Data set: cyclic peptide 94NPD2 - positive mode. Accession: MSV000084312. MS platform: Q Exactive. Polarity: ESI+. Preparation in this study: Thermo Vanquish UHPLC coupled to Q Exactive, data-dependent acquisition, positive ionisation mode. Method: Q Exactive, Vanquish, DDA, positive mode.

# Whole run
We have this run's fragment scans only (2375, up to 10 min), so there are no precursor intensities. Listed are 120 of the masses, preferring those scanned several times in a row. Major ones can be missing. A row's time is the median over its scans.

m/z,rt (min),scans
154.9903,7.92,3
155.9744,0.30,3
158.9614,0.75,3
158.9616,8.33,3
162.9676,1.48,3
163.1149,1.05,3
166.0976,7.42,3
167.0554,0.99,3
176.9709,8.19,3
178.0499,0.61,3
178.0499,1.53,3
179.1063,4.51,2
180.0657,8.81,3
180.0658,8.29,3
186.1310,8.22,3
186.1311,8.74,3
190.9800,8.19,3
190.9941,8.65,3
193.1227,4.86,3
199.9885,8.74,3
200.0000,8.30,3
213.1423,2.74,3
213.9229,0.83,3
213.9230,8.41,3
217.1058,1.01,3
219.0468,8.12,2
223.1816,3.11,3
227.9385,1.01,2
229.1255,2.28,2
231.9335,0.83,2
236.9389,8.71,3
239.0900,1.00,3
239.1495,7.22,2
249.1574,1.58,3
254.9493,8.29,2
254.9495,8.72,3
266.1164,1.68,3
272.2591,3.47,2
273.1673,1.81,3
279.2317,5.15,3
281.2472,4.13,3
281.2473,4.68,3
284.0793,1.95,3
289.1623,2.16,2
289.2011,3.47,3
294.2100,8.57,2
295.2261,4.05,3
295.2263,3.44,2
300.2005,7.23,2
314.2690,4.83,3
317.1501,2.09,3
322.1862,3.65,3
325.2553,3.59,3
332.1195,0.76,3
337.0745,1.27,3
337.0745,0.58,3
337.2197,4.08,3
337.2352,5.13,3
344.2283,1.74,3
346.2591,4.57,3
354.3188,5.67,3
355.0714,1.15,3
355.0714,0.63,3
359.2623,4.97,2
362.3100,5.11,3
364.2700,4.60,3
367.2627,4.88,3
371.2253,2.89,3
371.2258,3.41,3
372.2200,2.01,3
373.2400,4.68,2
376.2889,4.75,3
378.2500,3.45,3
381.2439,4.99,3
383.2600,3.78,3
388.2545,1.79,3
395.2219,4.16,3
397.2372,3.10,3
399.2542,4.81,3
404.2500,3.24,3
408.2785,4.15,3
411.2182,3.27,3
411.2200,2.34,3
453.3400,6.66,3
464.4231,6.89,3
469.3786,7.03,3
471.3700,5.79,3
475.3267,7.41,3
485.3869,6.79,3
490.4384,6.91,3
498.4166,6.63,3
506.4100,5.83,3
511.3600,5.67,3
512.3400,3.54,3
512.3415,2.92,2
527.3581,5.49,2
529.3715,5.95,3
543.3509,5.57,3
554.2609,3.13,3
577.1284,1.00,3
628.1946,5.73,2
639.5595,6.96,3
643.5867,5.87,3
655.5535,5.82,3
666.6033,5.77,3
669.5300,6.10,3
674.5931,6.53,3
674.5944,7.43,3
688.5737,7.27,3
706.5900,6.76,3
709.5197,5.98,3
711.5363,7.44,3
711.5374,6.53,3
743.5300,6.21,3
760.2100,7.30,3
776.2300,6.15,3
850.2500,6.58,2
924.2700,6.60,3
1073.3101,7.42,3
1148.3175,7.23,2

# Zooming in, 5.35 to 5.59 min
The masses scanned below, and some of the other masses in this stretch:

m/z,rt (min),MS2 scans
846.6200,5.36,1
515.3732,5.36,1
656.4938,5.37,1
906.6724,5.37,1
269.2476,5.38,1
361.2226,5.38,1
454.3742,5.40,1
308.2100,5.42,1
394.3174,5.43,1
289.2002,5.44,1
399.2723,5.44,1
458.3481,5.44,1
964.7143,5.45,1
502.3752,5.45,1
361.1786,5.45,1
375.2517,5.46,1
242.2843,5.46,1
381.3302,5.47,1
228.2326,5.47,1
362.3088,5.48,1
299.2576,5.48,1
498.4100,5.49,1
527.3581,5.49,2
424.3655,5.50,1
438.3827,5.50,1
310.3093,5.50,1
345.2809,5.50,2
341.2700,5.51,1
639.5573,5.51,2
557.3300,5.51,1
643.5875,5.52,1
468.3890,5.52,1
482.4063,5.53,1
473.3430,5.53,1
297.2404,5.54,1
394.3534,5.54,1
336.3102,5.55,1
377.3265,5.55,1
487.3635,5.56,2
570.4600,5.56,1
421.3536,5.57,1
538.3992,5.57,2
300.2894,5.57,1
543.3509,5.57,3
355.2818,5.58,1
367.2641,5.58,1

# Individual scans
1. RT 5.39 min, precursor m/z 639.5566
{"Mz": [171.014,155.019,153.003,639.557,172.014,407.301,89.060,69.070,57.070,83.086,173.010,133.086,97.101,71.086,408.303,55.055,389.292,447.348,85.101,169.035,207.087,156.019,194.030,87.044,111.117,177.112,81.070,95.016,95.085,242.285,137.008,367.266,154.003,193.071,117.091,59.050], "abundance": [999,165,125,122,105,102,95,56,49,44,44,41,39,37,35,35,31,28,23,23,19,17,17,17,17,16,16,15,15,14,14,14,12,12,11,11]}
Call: By mass alone: 89.060 C4H9O2+, 69.070 C5H9+.

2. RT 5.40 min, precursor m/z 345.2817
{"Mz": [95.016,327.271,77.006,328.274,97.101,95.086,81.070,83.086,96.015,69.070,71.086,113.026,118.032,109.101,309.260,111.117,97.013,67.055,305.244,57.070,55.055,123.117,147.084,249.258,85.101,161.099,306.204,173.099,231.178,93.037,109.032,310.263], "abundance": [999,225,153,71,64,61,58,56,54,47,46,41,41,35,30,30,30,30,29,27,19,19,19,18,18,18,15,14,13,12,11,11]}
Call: Candidate ion formulas, none certain: C20H41O2S+, score 0.86. If right, neutral C20H40O2S, [M+H]+. If C20H41O2S+: assigned ions: 327.271 C20H39OS+, 97.101 C7H13+, 95.086 C7H11+, 95.016 C2H7O2S+, 83.086 C6H11+, 81.070 C6H9+, 77.006 C2H5OS+, 71.086 C5H11+, 69.070 C5H9+. Precursor loses H2O to 327.271.

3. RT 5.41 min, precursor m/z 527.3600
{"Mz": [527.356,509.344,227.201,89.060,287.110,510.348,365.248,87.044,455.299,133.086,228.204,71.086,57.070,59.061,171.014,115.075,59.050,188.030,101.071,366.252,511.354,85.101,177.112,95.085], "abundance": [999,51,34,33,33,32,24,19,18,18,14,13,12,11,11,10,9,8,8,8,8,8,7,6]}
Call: By mass alone: 101.071 C4H9N2O+, 95.085 C7H11+, 89.060 C4H9O2+, 87.044 C4H7O2+, 85.101 C6H13+, 71.086 C5H11+, 59.061 C2H7N2+, 59.050 C3H7O+, 57.070 C4H9+.

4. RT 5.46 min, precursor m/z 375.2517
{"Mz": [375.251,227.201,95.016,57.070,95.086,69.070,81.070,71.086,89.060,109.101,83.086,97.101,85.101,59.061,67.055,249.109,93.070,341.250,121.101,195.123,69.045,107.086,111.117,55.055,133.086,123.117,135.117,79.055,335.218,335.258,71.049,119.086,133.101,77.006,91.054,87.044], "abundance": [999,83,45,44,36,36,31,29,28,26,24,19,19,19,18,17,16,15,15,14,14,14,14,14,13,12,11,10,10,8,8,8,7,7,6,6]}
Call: By mass alone: 135.117 C10H15+, 133.101 C10H13+, 123.117 C9H15+, 121.101 C9H13+, 119.086 C9H11+, 111.117 C8H15+, 109.101 C8H13+, 107.086 C8H11+, 97.101 C7H13+, 95.086 C7H11+, 93.070 C7H9+, 91.054 C7H7+, 89.060 C4H9O2+, 87.044 C4H7O2+, 85.101 C6H13+, 83.086 C6H11+, 81.070 C6H9+, 79.055 C6H7+, 71.086 C5H11+, 71.049 C4H7O+, 69.070 C5H9+, 69.045 C3H5N2+, 67.055 C5H7+, 59.061 C2H7N2+, 57.070 C4H9+, 55.055 C4H7+.

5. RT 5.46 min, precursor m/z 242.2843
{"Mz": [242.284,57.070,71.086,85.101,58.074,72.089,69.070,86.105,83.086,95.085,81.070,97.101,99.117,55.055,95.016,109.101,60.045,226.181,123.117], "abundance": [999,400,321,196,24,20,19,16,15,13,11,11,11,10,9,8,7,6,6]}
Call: The ion is C16H36N+. Estimated probability 1.00. Likely class: Organonitrogen compounds.
Peak assignments: 242.284 = C16H36N+ precursor; 85.101 = C6H13+; 71.086 = C5H11+; 69.070 = C5H9+; 57.070 = C4H9+

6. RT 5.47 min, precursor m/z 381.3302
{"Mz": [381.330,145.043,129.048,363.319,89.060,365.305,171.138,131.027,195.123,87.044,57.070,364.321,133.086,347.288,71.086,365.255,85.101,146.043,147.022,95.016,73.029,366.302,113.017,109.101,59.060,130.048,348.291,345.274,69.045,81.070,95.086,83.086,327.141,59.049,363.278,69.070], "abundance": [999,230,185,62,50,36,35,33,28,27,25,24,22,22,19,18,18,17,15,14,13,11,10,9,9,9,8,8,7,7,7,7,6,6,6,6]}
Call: Precursor loses H2O to 363.319. By mass alone: 89.060 C4H9O2+, 87.044 C4H7O2+, 85.101 C6H13+, 73.029 C3H5O2+, 71.086 C5H11+, 57.070 C4H9+.

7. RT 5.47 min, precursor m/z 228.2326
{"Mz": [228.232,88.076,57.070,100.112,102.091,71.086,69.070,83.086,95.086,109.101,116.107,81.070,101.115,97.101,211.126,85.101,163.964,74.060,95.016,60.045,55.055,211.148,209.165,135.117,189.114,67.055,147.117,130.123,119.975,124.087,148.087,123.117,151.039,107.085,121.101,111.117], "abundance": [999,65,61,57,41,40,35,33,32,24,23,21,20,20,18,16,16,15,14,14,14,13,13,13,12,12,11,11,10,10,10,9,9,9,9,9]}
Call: [M+H]+ of C14H29NO; probably Tetradecanamide, CCCCCCCCCCCCCC(N)=O or a near isomer. Estimated probability 0.77.
Peak assignments: 228.232 = C14H30NO+ precursor; 130.123 = C7H16NO+ (C7H14 lost); 123.117 = C9H15+; 121.101 = C9H13+; 116.107 = C6H14NO+; 111.117 = C8H15+; 109.101 = C8H13+; 107.085 = C8H11+; 102.091 = C5H12NO+; 100.112 = C6H14N+; 97.101 = C7H13+; 95.086 = C7H11+; 88.076 = C4H10NO+; 85.101 = C6H13+; 83.086 = C6H11+; 81.070 = C6H9+; 74.060 = C3H8NO+; 71.086 = C5H11+; 69.070 = C5H9+; 67.055 = C5H7+; 60.045 = C2H6NO+; 57.070 = C4H9+; 55.055 = C4H7+

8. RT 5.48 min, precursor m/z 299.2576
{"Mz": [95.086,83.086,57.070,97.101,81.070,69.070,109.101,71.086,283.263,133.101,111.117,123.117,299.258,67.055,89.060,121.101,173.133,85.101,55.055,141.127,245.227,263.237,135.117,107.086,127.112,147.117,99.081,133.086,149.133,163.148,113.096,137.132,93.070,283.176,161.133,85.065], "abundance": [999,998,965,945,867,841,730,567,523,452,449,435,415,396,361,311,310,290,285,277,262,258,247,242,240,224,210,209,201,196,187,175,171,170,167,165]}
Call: The ion is C18H35O3+. Estimated probability 1.00.
Peak assignments: 299.258 = C18H35O3+ precursor; 263.237 = C18H31O+ (2 H2O lost); 245.227 = C18H29+ (3 H2O lost); 163.148 = C12H19+; 161.133 = C12H17+; 149.133 = C11H17+; 147.117 = C11H15+; 141.127 = C9H17O+; 137.132 = C10H17+; 135.117 = C10H15+; 133.101 = C10H13+; 127.112 = C8H15O+; 123.117 = C9H15+; 121.101 = C9H13+; 113.096 = C7H13O+; 111.117 = C8H15+; 109.101 = C8H13+; 107.086 = C8H11+; 99.081 = C6H11O+; 97.101 = C7H13+; 95.086 = C7H11+; 93.070 = C7H9+; 85.101 = C6H13+; 85.065 = C5H9O+; 83.086 = C6H11+; 81.070 = C6H9+; 71.086 = C5H11+; 69.070 = C5H9+; 67.055 = C5H7+; 57.070 = C4H9+; 55.055 = C4H7+

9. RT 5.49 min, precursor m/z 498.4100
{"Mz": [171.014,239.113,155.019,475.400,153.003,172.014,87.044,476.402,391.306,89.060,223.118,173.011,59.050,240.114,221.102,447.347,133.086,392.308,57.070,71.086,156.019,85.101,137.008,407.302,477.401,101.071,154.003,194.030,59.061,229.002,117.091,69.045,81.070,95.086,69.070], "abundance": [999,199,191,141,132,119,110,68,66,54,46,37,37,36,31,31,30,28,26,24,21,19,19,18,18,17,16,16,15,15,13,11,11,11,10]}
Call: By mass alone: 89.060 C4H9O2+, 87.044 C4H7O2+.

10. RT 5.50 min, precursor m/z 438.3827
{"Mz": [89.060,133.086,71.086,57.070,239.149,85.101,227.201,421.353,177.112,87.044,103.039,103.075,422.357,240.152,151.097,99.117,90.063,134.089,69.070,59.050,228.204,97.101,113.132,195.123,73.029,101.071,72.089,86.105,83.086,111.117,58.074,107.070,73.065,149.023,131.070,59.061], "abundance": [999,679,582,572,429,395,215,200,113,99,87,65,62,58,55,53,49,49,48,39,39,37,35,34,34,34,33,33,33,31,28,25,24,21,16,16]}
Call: Likely formula C23H48O6 ([M+NH4]+, ion C23H52NO6+). Estimated probability 0.94. Likely class: Organooxygen compounds.
Structure candidates for C23H48O6 [M+NH4]+, most likely first: 0.49 2-[2-[2-[2-(2-tridecoxyethoxy)ethoxy]ethoxy]ethoxy]ethanol, CCCCCCCCCCCCCOCCOCCOCCOCCOCCO; 0.51 none of these
Peak assignments: 421.353 = C23H49O6+ (NH3 lost); 239.149 = C10H23O6+; 227.201 = C14H27O2+; 151.097 = C6H15O4+; 103.075 = C5H11O2+; 103.039 = C4H7O3+; 99.117 = C7H15+; 87.044 = C4H7O2+; 85.101 = C6H13+; 71.086 = C5H11+; 69.070 = C5H9+; 57.070 = C4H9+

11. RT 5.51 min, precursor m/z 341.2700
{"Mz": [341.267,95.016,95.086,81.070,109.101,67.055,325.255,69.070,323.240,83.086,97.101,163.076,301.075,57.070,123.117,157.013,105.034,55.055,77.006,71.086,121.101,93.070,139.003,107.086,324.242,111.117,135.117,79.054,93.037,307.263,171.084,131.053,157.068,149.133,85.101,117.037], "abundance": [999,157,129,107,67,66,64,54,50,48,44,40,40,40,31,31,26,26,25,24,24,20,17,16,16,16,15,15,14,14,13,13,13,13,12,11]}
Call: Ion formula probably C20H37O4+. This spectrum alone may not be enough to confirm it. Estimated probability 0.53.
Peak assignments: 341.267 = C20H37O4+ precursor; 163.076 = C10H11O2+; 149.133 = C11H17+; 135.117 = C10H15+; 123.117 = C9H15+; 121.101 = C9H13+; 111.117 = C8H15+; 109.101 = C8H13+; 107.086 = C8H11+; 105.034 = C7H5O+; 97.101 = C7H13+; 95.086 = C7H11+; 93.070 = C7H9+; 85.101 = C6H13+; 83.086 = C6H11+; 81.070 = C6H9+; 79.054 = C6H7+; 71.086 = C5H11+; 69.070 = C5H9+; 67.055 = C5H7+; 57.070 = C4H9+; 55.055 = C4H7+

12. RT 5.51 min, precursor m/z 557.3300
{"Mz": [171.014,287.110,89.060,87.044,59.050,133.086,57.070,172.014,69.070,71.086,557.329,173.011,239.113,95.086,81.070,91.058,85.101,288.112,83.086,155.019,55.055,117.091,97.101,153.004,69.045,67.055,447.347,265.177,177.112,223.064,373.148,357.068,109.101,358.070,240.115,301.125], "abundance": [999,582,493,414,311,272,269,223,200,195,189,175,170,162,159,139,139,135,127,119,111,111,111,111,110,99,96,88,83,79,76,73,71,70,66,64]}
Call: By mass alone: 109.101 C8H13+, 97.101 C7H13+, 95.086 C7H11+, 89.060 C4H9O2+, 87.044 C4H7O2+, 85.101 C6H13+, 83.086 C6H11+, 81.070 C6H9+, 71.086 C5H11+, 69.070 C5H9+, 69.045 C3H5N2+, 67.055 C5H7+, 59.050 C3H7O+, 57.070 C4H9+, 55.055 C4H7+.

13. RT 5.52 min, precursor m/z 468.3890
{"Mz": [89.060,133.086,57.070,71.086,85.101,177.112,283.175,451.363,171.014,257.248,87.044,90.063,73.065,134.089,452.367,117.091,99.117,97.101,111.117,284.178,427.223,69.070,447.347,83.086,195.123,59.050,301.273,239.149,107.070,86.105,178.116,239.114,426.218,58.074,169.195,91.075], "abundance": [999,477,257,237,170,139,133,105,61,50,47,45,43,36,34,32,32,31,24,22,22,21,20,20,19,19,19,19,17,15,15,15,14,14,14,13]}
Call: Tentatively Hexaethylene glycol monododecyl ether, CCCCCCCCCCCCOCCOCCOCCOCCOCCOCCO or a related isomer (C24H50O7, [M+NH4]+). Estimated probability 0.56. Likely class: Organooxygen compounds.
Peak assignments: 451.363 = C24H51O7+ (NH3 lost); 283.175 = C12H27O7+; 257.248 = C16H33O2+; 87.044 = C4H7O2+; 85.101 = C6H13+; 73.065 = C4H9O+; 71.086 = C5H11+; 57.070 = C4H9+

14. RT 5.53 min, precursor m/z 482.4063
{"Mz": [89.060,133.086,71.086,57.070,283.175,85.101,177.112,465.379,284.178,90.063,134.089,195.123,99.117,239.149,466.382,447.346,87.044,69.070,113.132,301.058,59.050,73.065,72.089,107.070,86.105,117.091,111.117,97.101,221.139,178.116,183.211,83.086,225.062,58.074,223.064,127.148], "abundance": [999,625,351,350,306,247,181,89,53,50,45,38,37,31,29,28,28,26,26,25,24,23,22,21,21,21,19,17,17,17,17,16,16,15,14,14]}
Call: Likely formula C25H52O7 ([M+NH4]+, ion C25H56NO7+). Estimated probability 1.00. Likely class: Organooxygen compounds.
Peak assignments: 465.379 = C25H53O7+ (NH3 lost); 283.175 = C12H27O7+; 85.101 = C6H13+; 71.086 = C5H11+; 57.070 = C4H9+

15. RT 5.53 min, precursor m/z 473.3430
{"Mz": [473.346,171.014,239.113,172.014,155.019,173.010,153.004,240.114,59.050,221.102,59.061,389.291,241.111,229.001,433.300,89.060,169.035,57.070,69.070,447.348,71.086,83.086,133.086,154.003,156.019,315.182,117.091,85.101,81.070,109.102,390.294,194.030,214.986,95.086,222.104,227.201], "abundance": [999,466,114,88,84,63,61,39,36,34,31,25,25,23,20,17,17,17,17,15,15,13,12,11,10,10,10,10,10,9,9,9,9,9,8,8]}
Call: Comes out with scan 13, and together they fit one molecule, C24H50O7, as [M+NH4]+ there and [M+Na]+ here. So this ion is probably C24H50NaO7+.

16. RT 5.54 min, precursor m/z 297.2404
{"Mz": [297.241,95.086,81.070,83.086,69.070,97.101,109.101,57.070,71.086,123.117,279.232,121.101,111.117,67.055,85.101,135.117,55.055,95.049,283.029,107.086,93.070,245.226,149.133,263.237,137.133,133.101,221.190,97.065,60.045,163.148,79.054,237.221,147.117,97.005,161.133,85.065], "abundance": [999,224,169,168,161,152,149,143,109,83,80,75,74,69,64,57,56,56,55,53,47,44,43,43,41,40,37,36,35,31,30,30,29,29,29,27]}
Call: The ion is C18H33O3+. Estimated probability 1.00.
Peak assignments: 297.241 = C18H33O3+ precursor; 279.232 = C18H31O2+ (H2O lost); 237.221 = C16H29O+ (C2H4O2 lost); 221.190 = C15H25O+ (C3H8O2 lost); 163.148 = C12H19+; 161.133 = C12H17+; 149.133 = C11H17+; 147.117 = C11H15+; 137.133 = C10H17+; 135.117 = C10H15+; 133.101 = C10H13+; 123.117 = C9H15+; 121.101 = C9H13+; 111.117 = C8H15+; 109.101 = C8H13+; 107.086 = C8H11+; 97.101 = C7H13+; 97.065 = C6H9O+; 95.086 = C7H11+; 95.049 = C6H7O+; 93.070 = C7H9+; 85.101 = C6H13+; 85.065 = C5H9O+; 83.086 = C6H11+; 81.070 = C6H9+; 79.054 = C6H7+; 71.086 = C5H11+; 69.070 = C5H9+; 67.055 = C5H7+; 57.070 = C4H9+; 55.055 = C4H7+

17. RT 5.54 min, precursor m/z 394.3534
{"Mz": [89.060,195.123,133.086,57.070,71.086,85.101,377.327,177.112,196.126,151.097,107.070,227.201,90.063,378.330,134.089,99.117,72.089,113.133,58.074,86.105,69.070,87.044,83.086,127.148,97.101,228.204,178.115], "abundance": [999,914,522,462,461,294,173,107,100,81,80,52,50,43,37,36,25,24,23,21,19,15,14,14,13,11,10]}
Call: Likely formula C21H44O5 ([M+NH4]+, ion C21H48NO5+). Estimated probability 0.99. Likely class: Organooxygen compounds.
Peak assignments: 377.327 = C21H45O5+ (NH3 lost); 195.123 = C8H19O5+; 151.097 = C6H15O4+; 107.070 = C4H11O3+; 85.101 = C6H13+; 71.086 = C5H11+; 57.070 = C4H9+

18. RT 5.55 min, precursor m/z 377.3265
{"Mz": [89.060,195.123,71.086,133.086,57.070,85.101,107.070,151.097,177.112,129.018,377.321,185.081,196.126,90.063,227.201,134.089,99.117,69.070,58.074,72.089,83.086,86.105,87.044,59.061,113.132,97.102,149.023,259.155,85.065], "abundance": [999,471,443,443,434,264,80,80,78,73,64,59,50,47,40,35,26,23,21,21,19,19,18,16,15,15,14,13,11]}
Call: Elutes with scan 17, and the two masses fit one molecule, C21H44O5, as [M+NH4]+ there and [M+H]+ here. Tentatively 2-[2-[2-(2-tridecoxyethoxy)ethoxy]ethoxy]ethanol, CCCCCCCCCCCCCOCCOCCOCCOCCO or a related isomer (C21H44O5, [M+H]+). Estimated probability 0.58. Likely class: Organooxygen compounds.
Peak assignments: 195.123 = C8H19O5+; 151.097 = C6H15O4+; 107.070 = C4H11O3+; 85.101 = C6H13+; 71.086 = C5H11+; 57.070 = C4H9+

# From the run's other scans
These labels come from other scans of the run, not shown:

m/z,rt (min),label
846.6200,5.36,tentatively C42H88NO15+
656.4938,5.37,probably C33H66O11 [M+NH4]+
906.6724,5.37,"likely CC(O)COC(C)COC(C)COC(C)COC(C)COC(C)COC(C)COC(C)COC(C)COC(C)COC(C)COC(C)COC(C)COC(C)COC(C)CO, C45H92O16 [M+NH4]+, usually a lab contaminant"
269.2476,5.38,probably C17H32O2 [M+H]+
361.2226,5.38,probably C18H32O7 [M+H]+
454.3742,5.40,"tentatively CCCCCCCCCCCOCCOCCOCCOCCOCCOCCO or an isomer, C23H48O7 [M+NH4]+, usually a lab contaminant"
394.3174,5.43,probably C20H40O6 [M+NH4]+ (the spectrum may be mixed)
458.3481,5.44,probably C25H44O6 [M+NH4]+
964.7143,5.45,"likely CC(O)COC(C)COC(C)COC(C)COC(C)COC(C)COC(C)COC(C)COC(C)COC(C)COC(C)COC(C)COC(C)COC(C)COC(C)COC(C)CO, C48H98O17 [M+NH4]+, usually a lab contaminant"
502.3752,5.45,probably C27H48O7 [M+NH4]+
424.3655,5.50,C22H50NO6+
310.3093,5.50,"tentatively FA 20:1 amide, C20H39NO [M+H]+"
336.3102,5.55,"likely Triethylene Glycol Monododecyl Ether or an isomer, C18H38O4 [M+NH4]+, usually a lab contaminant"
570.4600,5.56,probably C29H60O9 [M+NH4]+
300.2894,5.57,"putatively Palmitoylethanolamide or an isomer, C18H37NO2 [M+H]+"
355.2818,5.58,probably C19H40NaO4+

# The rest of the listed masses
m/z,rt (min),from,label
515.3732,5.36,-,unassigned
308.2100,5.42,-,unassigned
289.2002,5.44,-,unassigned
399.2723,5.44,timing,probably [M+Na]+ of the molecule that gives 394.3174 (C20H40O6)
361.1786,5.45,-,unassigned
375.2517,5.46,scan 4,unassigned
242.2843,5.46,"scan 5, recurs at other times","C16H36N+ (perhaps background, or a peak's tail)"
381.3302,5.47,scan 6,unassigned
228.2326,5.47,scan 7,"likely Tetradecanamide or an isomer, C14H29NO [M+H]+, usually a lab contaminant"
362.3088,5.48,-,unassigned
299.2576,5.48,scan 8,C18H35O3+
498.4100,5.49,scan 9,unassigned
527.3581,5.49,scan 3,unassigned
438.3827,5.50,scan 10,probably C23H48O6 [M+NH4]+
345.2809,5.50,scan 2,unassigned
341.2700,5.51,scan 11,tentatively C20H37O4+
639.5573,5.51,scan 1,unassigned
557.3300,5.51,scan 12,unassigned
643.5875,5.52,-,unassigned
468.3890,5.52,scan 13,"tentatively Hexaethylene glycol monododecyl ether or an isomer, C24H50O7 [M+NH4]+, usually a lab contaminant"
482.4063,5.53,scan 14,probably C25H52O7 [M+NH4]+
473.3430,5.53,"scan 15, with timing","probably [M+Na]+ of the molecule that gives 468.3890 (tentatively Hexaethylene glycol monododecyl ether or an isomer), usually a lab contaminant"
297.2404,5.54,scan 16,C18H33O3+
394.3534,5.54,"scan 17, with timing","probably [M+NH4]+ of the molecule that gives 377.3265 (C21H44O5), usually a lab contaminant"
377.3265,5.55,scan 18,"tentatively 2-[2-[2-(2-tridecoxyethoxy)ethoxy]ethoxy]ethanol or an isomer, C21H44O5 [M+H]+, usually a lab contaminant"
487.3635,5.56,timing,probably [M+Na]+ of the molecule that gives 482.4063 (C25H52O7)
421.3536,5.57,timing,probably [M+H]+ of the molecule that gives 438.3827 (C23H48O6)
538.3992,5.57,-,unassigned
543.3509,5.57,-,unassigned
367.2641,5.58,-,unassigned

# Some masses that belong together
- At 5.43 min, 2 masses probably come from one molecule, C20H40O6: 394.3174 [M+NH4]+ and 399.2723 [M+Na]+.
- At 5.50 min, 2 masses probably come from one molecule, C23H48O6: 438.3827 [M+NH4]+ and 421.3536 [M+H]+.
- At 5.52 min, 2 masses probably come from one molecule, tentatively Hexaethylene glycol monododecyl ether or an isomer (C24H50O7), usually a lab contaminant: 468.3890 [M+NH4]+ and 473.3430 [M+Na]+.
- At 5.53 min, 2 masses probably come from one molecule, C25H52O7: 482.4063 [M+NH4]+ and 487.3635 [M+Na]+.
- At 5.55 min, 2 masses probably come from one molecule, tentatively 2-[2-[2-(2-tridecoxyethoxy)ethoxy]ethoxy]ethanol or an isomer (C21H44O5), usually a lab contaminant: 377.3265 [M+H]+ and 394.3534 [M+NH4]+.